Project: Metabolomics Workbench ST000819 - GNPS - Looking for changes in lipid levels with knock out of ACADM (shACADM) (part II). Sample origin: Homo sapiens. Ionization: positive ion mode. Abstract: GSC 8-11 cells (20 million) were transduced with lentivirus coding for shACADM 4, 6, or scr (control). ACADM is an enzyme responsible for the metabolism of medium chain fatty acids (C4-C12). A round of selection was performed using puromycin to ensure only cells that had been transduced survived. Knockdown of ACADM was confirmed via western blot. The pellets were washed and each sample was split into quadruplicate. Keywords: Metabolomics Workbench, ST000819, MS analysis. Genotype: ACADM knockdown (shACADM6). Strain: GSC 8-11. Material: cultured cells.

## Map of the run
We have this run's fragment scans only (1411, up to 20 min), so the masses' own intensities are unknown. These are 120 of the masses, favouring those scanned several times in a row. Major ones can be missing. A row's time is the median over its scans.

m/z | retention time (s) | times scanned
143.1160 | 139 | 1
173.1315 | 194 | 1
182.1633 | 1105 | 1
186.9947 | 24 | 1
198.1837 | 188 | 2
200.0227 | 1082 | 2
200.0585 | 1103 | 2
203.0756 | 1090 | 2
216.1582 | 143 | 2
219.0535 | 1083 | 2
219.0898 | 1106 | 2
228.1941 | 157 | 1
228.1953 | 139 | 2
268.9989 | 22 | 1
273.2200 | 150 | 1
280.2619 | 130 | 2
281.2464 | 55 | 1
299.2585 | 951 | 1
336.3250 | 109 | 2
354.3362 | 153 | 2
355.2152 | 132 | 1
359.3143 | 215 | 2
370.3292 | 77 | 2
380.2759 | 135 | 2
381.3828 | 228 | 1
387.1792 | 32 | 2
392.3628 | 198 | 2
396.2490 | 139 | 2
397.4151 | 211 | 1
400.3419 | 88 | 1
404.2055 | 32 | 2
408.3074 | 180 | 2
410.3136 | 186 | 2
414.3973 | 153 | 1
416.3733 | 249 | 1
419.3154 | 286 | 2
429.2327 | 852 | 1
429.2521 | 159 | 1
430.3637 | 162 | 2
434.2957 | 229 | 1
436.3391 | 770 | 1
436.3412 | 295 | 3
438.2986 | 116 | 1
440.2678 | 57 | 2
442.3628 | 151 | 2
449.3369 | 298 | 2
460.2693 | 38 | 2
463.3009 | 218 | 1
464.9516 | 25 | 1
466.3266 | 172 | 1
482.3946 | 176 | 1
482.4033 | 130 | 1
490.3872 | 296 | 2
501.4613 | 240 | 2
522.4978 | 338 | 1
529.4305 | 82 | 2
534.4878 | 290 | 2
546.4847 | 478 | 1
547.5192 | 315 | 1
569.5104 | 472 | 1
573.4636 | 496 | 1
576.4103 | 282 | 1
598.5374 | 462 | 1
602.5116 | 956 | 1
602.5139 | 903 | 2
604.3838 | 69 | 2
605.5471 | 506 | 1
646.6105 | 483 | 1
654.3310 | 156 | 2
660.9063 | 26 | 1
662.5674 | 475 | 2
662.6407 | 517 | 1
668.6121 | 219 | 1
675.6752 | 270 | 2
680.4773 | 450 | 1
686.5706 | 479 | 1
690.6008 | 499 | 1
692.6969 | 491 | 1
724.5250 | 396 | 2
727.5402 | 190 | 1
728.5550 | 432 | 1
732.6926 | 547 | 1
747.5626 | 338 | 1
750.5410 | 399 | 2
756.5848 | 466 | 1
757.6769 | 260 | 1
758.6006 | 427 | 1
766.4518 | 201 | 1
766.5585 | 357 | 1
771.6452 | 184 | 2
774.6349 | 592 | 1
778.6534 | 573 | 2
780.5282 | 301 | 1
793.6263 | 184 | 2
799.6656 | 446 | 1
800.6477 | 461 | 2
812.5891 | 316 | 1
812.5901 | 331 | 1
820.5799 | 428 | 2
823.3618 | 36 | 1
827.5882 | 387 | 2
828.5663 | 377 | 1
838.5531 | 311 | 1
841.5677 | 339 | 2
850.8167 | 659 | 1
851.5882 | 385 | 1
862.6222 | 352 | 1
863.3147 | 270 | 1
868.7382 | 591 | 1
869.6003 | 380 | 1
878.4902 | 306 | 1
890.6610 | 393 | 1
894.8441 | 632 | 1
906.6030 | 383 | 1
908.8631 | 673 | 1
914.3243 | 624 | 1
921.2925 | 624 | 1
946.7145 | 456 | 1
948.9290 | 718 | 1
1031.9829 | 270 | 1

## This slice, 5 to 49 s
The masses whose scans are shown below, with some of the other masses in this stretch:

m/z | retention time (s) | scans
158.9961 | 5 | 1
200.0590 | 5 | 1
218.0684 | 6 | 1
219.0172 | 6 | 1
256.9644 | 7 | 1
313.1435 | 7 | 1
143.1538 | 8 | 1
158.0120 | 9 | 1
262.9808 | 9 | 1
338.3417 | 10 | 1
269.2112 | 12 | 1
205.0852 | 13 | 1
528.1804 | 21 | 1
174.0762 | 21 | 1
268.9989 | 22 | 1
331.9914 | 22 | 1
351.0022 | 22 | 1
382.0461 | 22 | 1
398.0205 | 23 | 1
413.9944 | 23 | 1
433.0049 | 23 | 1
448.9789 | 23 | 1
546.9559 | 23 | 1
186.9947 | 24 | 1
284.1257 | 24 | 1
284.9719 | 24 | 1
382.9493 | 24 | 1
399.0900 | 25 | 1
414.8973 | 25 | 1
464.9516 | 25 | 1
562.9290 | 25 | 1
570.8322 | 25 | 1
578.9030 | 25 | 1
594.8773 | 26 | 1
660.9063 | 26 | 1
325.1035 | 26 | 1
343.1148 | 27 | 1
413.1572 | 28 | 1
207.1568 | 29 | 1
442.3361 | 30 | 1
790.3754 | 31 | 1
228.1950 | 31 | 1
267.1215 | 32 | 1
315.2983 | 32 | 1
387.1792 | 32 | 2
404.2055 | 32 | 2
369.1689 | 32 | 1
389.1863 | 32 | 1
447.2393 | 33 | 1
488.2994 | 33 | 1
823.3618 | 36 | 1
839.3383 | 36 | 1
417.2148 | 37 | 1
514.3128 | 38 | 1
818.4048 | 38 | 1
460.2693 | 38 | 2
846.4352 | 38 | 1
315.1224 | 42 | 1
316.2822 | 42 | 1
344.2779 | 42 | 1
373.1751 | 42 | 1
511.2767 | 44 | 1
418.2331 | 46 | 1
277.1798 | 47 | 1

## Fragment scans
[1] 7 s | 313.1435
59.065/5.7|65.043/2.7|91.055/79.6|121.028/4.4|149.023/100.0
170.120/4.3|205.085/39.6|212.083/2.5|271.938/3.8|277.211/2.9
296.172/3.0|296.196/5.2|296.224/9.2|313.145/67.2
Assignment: Likely Benzyl butyl phthalate, CCCCOC(=O)c1ccccc1C(=O)OCc1ccccc1 or a close isomer (C19H20O4, [M+H]+). (p = 0.80).
Peaks:
  313.145 C19H21O4+ (precursor)
  205.085 C12H13O3+ loss of C7H8O
  149.023 C8H5O3+ loss of C11H16O
  121.028 C7H5O2+ loss of C12H16O2
  91.055 C7H7+
Possible structures for C19H20O4 [M+H]+ (probability):
  Benzyl butyl phthalate, CCCCOC(=O)c1ccccc1C(=O)OCc1ccccc1 (44%)
  not listed (56%)

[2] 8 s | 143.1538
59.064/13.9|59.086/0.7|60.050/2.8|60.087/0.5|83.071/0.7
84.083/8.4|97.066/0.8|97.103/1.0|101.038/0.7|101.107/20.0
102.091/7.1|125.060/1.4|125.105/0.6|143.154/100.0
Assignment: Best ion formula, uncertain: C8H19N2+. Another ion of the same compound would help confirm this.

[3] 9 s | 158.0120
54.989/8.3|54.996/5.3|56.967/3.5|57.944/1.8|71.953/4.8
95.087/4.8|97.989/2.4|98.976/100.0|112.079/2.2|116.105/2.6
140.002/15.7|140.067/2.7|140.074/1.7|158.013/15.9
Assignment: Likely inorganic or metal-containing ion. (p = 0.80)

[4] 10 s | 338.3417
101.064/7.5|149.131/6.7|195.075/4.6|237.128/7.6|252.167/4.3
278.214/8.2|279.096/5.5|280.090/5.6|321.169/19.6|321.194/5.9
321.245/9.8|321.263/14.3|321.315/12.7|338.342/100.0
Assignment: Best ion formula, uncertain: C22H44NO+. The call may need more than this one scan.

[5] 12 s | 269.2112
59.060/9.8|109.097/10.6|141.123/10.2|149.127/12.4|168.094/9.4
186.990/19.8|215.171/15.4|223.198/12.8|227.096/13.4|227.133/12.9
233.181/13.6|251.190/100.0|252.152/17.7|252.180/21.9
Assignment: Best ion formula, uncertain: C16H29O3+. This scan alone may not settle the call.

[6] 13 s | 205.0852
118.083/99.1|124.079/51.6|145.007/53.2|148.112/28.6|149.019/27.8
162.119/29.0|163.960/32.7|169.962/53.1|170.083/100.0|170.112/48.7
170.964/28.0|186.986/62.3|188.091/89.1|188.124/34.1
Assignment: Best ion formula, uncertain: C12H13O3+. The call may need more than this one scan. Much of the strong signal is not assigned to this ion.

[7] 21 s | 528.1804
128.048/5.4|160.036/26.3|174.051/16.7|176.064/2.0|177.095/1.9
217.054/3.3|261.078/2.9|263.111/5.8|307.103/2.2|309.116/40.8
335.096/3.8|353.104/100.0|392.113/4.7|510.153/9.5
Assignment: Likely formula C26H29N3O7S ([M+H]+, ion C26H30N3O7S+). This scan alone may not settle the call. (p = 0.86).
Peaks:
  353.104 C17H21O6S+ loss of C9H9N3O
  309.116 C16H21O4S+
  174.051 C5H8N3O4+
Possible structures for C26H29N3O7S [M+H]+ (probability):
  CC1(C)SC(C(NC(=O)Cc2ccccc2)C(=O)O)N(C(=O)CNC(=O)Cc2ccccc2)C1C(=O)O (15%)
  not listed (85%)

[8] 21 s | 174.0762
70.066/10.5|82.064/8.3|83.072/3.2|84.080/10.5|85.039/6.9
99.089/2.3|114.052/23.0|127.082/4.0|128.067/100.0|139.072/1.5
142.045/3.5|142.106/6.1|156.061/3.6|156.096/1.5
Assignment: Best ion formula, uncertain: C7H12NO4+. The call may need more than this one scan.

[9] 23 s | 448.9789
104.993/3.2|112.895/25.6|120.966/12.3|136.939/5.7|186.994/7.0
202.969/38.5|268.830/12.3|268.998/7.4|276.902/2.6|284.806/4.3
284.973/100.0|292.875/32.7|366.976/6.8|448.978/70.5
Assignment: Likely inorganic or metal-containing ion. (p = 0.80)

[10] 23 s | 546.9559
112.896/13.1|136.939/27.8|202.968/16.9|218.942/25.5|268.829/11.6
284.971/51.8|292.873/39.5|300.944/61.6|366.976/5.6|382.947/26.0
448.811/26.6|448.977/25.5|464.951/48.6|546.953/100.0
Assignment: Likely inorganic or metal-containing ion. (p = 0.80)

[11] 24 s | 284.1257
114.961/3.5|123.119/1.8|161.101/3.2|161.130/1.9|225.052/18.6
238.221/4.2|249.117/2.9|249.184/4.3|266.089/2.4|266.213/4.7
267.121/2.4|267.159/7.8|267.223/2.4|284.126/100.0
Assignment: Losses from the precursor: C3H9N to 225.052.

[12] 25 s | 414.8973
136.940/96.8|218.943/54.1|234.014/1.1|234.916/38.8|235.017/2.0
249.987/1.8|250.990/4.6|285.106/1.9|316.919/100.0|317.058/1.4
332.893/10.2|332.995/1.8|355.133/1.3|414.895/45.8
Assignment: Likely inorganic or metal-containing ion. (p = 0.80)

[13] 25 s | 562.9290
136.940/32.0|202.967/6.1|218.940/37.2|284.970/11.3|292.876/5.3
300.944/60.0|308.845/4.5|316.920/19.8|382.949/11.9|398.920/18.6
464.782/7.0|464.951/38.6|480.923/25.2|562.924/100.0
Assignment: Likely inorganic or metal-containing ion. (p = 0.80)

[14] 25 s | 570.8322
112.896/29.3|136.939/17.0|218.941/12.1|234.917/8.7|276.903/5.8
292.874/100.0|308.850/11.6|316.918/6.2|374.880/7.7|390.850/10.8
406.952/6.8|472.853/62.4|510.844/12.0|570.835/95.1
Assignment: Likely inorganic or metal-containing ion. (p = 0.80)

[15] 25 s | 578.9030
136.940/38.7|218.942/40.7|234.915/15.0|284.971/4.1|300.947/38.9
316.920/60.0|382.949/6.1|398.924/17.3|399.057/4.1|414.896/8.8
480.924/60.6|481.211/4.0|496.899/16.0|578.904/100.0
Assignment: Likely inorganic or metal-containing ion. (p = 0.80)

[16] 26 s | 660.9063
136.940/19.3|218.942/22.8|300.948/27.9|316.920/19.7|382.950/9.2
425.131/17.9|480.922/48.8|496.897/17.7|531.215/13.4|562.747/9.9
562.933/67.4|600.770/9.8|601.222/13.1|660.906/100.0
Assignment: Likely inorganic or metal-containing ion. (p = 0.80)

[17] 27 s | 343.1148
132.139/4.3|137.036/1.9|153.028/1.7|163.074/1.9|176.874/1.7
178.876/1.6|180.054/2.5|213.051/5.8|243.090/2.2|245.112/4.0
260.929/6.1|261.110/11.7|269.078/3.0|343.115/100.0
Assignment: Best ion formula, uncertain: C17H20NaO6+. (p = 0.56).
Peaks:
  343.115 C17H20NaO6+ (precursor)
  269.078 C14H14NaO4+ loss of C3H6O2
  213.051 C11H10NaO3+ loss of C6H10O3
  180.054 C11H9NaO+•
  163.074 C10H11O2+ loss of C7H9NaO4

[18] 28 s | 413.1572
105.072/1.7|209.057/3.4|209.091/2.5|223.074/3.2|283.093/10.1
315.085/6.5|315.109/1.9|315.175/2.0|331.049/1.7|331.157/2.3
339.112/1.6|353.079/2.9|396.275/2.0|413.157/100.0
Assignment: Best ion formula, uncertain: C21H26NaO7+. This scan alone may not settle the call.

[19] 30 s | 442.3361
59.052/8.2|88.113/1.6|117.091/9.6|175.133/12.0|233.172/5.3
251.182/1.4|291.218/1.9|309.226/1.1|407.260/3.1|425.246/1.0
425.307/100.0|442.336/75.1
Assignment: Best ion formula, uncertain: C21H48NO8+. The call may need more than this one scan.

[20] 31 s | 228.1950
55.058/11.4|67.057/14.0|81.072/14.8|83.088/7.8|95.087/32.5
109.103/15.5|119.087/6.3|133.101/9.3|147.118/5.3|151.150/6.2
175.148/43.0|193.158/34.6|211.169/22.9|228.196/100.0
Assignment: Composition C13H26NO2+; not identified further.

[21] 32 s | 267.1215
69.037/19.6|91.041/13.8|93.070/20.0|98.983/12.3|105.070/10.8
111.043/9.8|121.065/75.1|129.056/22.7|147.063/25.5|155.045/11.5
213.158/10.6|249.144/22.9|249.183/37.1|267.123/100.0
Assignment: Best ion formula, uncertain: C12H20NaO5+. The call may need more than this one scan.

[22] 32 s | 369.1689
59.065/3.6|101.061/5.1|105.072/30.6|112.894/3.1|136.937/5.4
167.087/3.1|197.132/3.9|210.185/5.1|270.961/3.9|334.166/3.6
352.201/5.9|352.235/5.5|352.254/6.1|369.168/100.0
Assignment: Composition C22H25O5+; not identified further. Another ion of the same compound would help confirm this.

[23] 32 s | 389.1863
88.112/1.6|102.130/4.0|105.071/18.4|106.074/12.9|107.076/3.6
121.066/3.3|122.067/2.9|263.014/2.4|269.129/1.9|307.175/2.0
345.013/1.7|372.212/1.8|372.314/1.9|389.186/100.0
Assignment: Best ion formula, uncertain: C22H27O6+. The selected precursor is its M+2 isotope peak.

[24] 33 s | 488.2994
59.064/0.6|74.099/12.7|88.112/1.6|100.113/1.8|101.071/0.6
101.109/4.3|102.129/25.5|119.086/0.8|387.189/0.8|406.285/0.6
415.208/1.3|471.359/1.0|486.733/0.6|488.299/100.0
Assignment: Low-mass fragments fit 100.113 C6H14N+, 88.112 C5H14N+.

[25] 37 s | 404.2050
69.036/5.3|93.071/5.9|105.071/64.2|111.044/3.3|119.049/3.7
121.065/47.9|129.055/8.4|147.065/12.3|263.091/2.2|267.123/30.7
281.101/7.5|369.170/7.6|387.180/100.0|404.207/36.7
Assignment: Likely formula C22H26O6 ([M+NH4]+, ion C22H30NO6+). (p = 0.99).
Peaks:
  404.207 C22H30NO6+ (precursor)
  387.180 C22H27O6+ loss of NH3
  369.170 C22H25O5+ loss of H2O + NH3
  281.101 C14H17O6+ loss of C8H13N
  267.123 C14H19O5+ loss of C8H11NO
  147.065 C6H11O4+
  129.055 C6H9O3+
  121.065 C8H9O+
  105.071 C8H9+
Possible structures for C22H26O6 [M+NH4]+ (probability):
  Cc1ccc(C2OC3COC(c4ccc(C)cc4)OC3C(C(O)CO)O2)cc1 (47%)
  Cc1cccc(C2OC3COC(c4cccc(C)c4)OC3C(C(O)CO)O2)c1 (6%)
  Cc1ccccc1C1OC2COC(c3ccccc3C)OC2C(C(O)CO)O1 (5%)
  Cc1ccc(C2OCC(C3OC(c4ccc(C)cc4)OC3C(O)CO)O2)cc1 (4%)
  not listed (38%)

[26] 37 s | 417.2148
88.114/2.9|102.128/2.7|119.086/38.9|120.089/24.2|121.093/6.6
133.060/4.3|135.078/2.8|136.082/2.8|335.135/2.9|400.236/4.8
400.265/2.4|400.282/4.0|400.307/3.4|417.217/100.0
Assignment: Low-mass fragments fit 119.086 C9H11+, 102.128 C6H16N+.

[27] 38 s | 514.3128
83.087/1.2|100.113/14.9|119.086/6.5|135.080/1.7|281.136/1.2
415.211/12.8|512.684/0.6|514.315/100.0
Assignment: Low-mass fragments fit 119.086 C9H11+, 100.113 C6H14N+, 83.087 C6H11+. Tentative formulas, best first: C30H44NO6+, score 0.20.

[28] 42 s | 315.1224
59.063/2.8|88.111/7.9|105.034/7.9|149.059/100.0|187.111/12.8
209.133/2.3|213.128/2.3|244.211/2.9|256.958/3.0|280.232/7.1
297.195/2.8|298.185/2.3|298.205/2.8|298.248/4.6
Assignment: [M+H]+ of C18H18O5; best candidate, uncertain: Diethylene glycol dibenzoate, O=C(OCCOCCOC(=O)c1ccccc1)c1ccccc1. This scan alone may not settle the call. (p = 0.57).
Peaks:
  187.111 C13H15O+ loss of C5H4O4
  149.059 C9H9O2+ loss of C9H10O3
  105.034 C7H5O+
Possible structures for C18H18O5 [M+H]+ (probability):
  Diethylene glycol dibenzoate, O=C(OCCOCCOC(=O)c1ccccc1)c1ccccc1 (57%)
  not listed (43%)

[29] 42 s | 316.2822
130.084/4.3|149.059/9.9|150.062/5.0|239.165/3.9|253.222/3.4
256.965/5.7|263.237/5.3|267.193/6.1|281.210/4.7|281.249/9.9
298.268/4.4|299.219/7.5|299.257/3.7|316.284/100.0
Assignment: Best ion formula, uncertain: C18H38NO3+.

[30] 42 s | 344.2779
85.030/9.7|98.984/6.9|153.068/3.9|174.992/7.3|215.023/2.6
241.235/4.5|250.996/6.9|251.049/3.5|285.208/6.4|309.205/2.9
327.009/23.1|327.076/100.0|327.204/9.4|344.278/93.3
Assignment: Best ion formula, uncertain: C19H38NO4+. Much of the strong signal is not assigned to this ion.

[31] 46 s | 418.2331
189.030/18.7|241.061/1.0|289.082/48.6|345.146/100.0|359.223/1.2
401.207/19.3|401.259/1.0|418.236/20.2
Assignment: Losses from the precursor: NH3 to 401.207. Tentative formulas, best first: C22H32N3O5+, score 0.67; C20H37NO6P+, score 0.23. Assuming C22H32N3O5+: assigned ions: 401.207 C22H29N2O5+, 345.146 C18H21N2O5+, 289.082 C14H13N2O5+, 189.030 C9H5N2O3+.

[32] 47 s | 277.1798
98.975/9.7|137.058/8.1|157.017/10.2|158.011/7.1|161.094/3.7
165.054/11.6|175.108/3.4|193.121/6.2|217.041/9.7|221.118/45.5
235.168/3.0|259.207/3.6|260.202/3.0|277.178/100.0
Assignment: Best ion formula, uncertain: C17H25O3+. This scan alone may not settle the call. (p = 0.67).
Peaks:
  277.178 C17H25O3+ (precursor)
  235.168 C15H23O2+ loss of C2H2O
  221.118 C13H17O3+ loss of C4H8
  193.121 C12H17O2+ loss of C5H8O
  165.054 C9H9O3+ loss of C8H16
  137.058 C8H9O2+ loss of C9H16O

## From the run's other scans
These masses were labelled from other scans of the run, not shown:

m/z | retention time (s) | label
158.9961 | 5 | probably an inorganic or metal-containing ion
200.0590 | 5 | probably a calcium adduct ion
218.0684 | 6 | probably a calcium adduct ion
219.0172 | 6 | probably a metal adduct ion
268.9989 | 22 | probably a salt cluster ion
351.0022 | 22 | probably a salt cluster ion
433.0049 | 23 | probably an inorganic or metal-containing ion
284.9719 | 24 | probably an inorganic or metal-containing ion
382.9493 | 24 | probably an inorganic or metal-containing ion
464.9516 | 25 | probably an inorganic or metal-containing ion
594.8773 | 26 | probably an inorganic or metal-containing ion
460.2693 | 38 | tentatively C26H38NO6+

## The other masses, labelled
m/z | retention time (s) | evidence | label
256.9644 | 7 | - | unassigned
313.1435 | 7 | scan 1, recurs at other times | likely Benzyl butyl phthalate or an isomer, C19H20O4 [M+H]+, usually a lab contaminant (perhaps background, or a peak's tail)
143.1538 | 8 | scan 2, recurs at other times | tentatively C8H19N2+ (perhaps background, or a peak's tail)
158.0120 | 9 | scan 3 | probably an inorganic or metal-containing ion
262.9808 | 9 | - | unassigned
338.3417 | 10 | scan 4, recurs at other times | tentatively C22H44NO+ (perhaps background, or a peak's tail)
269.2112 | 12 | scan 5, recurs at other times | tentatively C16H29O3+ (perhaps background, or a peak's tail)
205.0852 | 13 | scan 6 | tentatively C12H13O3+ (the spectrum may be mixed)
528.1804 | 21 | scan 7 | probably C26H29N3O7S [M+H]+
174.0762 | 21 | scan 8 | tentatively C7H12NO4+
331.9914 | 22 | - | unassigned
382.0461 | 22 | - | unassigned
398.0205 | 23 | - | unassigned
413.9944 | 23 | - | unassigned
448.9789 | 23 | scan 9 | probably an inorganic or metal-containing ion
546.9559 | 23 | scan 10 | probably an inorganic or metal-containing ion
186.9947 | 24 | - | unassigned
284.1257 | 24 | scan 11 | unassigned
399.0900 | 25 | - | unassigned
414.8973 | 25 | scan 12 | probably an inorganic or metal-containing ion
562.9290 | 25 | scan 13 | probably an inorganic or metal-containing ion
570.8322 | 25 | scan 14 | probably an inorganic or metal-containing ion
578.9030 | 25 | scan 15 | probably an inorganic or metal-containing ion
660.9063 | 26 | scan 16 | probably an inorganic or metal-containing ion
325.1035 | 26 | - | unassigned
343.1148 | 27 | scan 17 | tentatively C17H20NaO6+
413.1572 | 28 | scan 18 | tentatively C21H26NaO7+
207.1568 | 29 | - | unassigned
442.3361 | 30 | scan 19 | tentatively C21H48NO8+
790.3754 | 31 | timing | probably [2M+NH4]+ of the molecule that gives 404.2055 (C22H26O6)
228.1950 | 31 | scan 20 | probably C13H26NO2+
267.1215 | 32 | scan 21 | tentatively C12H20NaO5+
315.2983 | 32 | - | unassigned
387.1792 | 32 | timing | probably [M+H]+ of the molecule that gives 404.2055 (C22H26O6)
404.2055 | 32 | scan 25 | probably C22H26O6 [M+NH4]+
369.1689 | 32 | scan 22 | probably C22H25O5+
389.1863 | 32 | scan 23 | perhaps an isotope peak of C22H27O6+
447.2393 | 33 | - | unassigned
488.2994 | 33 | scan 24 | unassigned
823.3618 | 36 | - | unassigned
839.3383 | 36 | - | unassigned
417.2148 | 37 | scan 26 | unassigned
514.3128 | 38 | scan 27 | unassigned
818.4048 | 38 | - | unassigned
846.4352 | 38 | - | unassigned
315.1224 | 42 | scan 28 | tentatively Diethylene glycol dibenzoate, C18H18O5 [M+H]+, usually a lab contaminant
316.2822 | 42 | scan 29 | tentatively C18H38NO3+
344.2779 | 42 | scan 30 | tentatively C19H38NO4+ (the spectrum may be mixed)
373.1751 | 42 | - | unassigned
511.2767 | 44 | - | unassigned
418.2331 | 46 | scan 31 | unassigned
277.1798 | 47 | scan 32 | tentatively C17H25O3+

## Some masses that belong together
- At 32 s, 3 masses probably come from one molecule, C22H26O6: 404.2055 [M+NH4]+, 387.1792 [M+H]+ and 790.3754 [2M+NH4]+.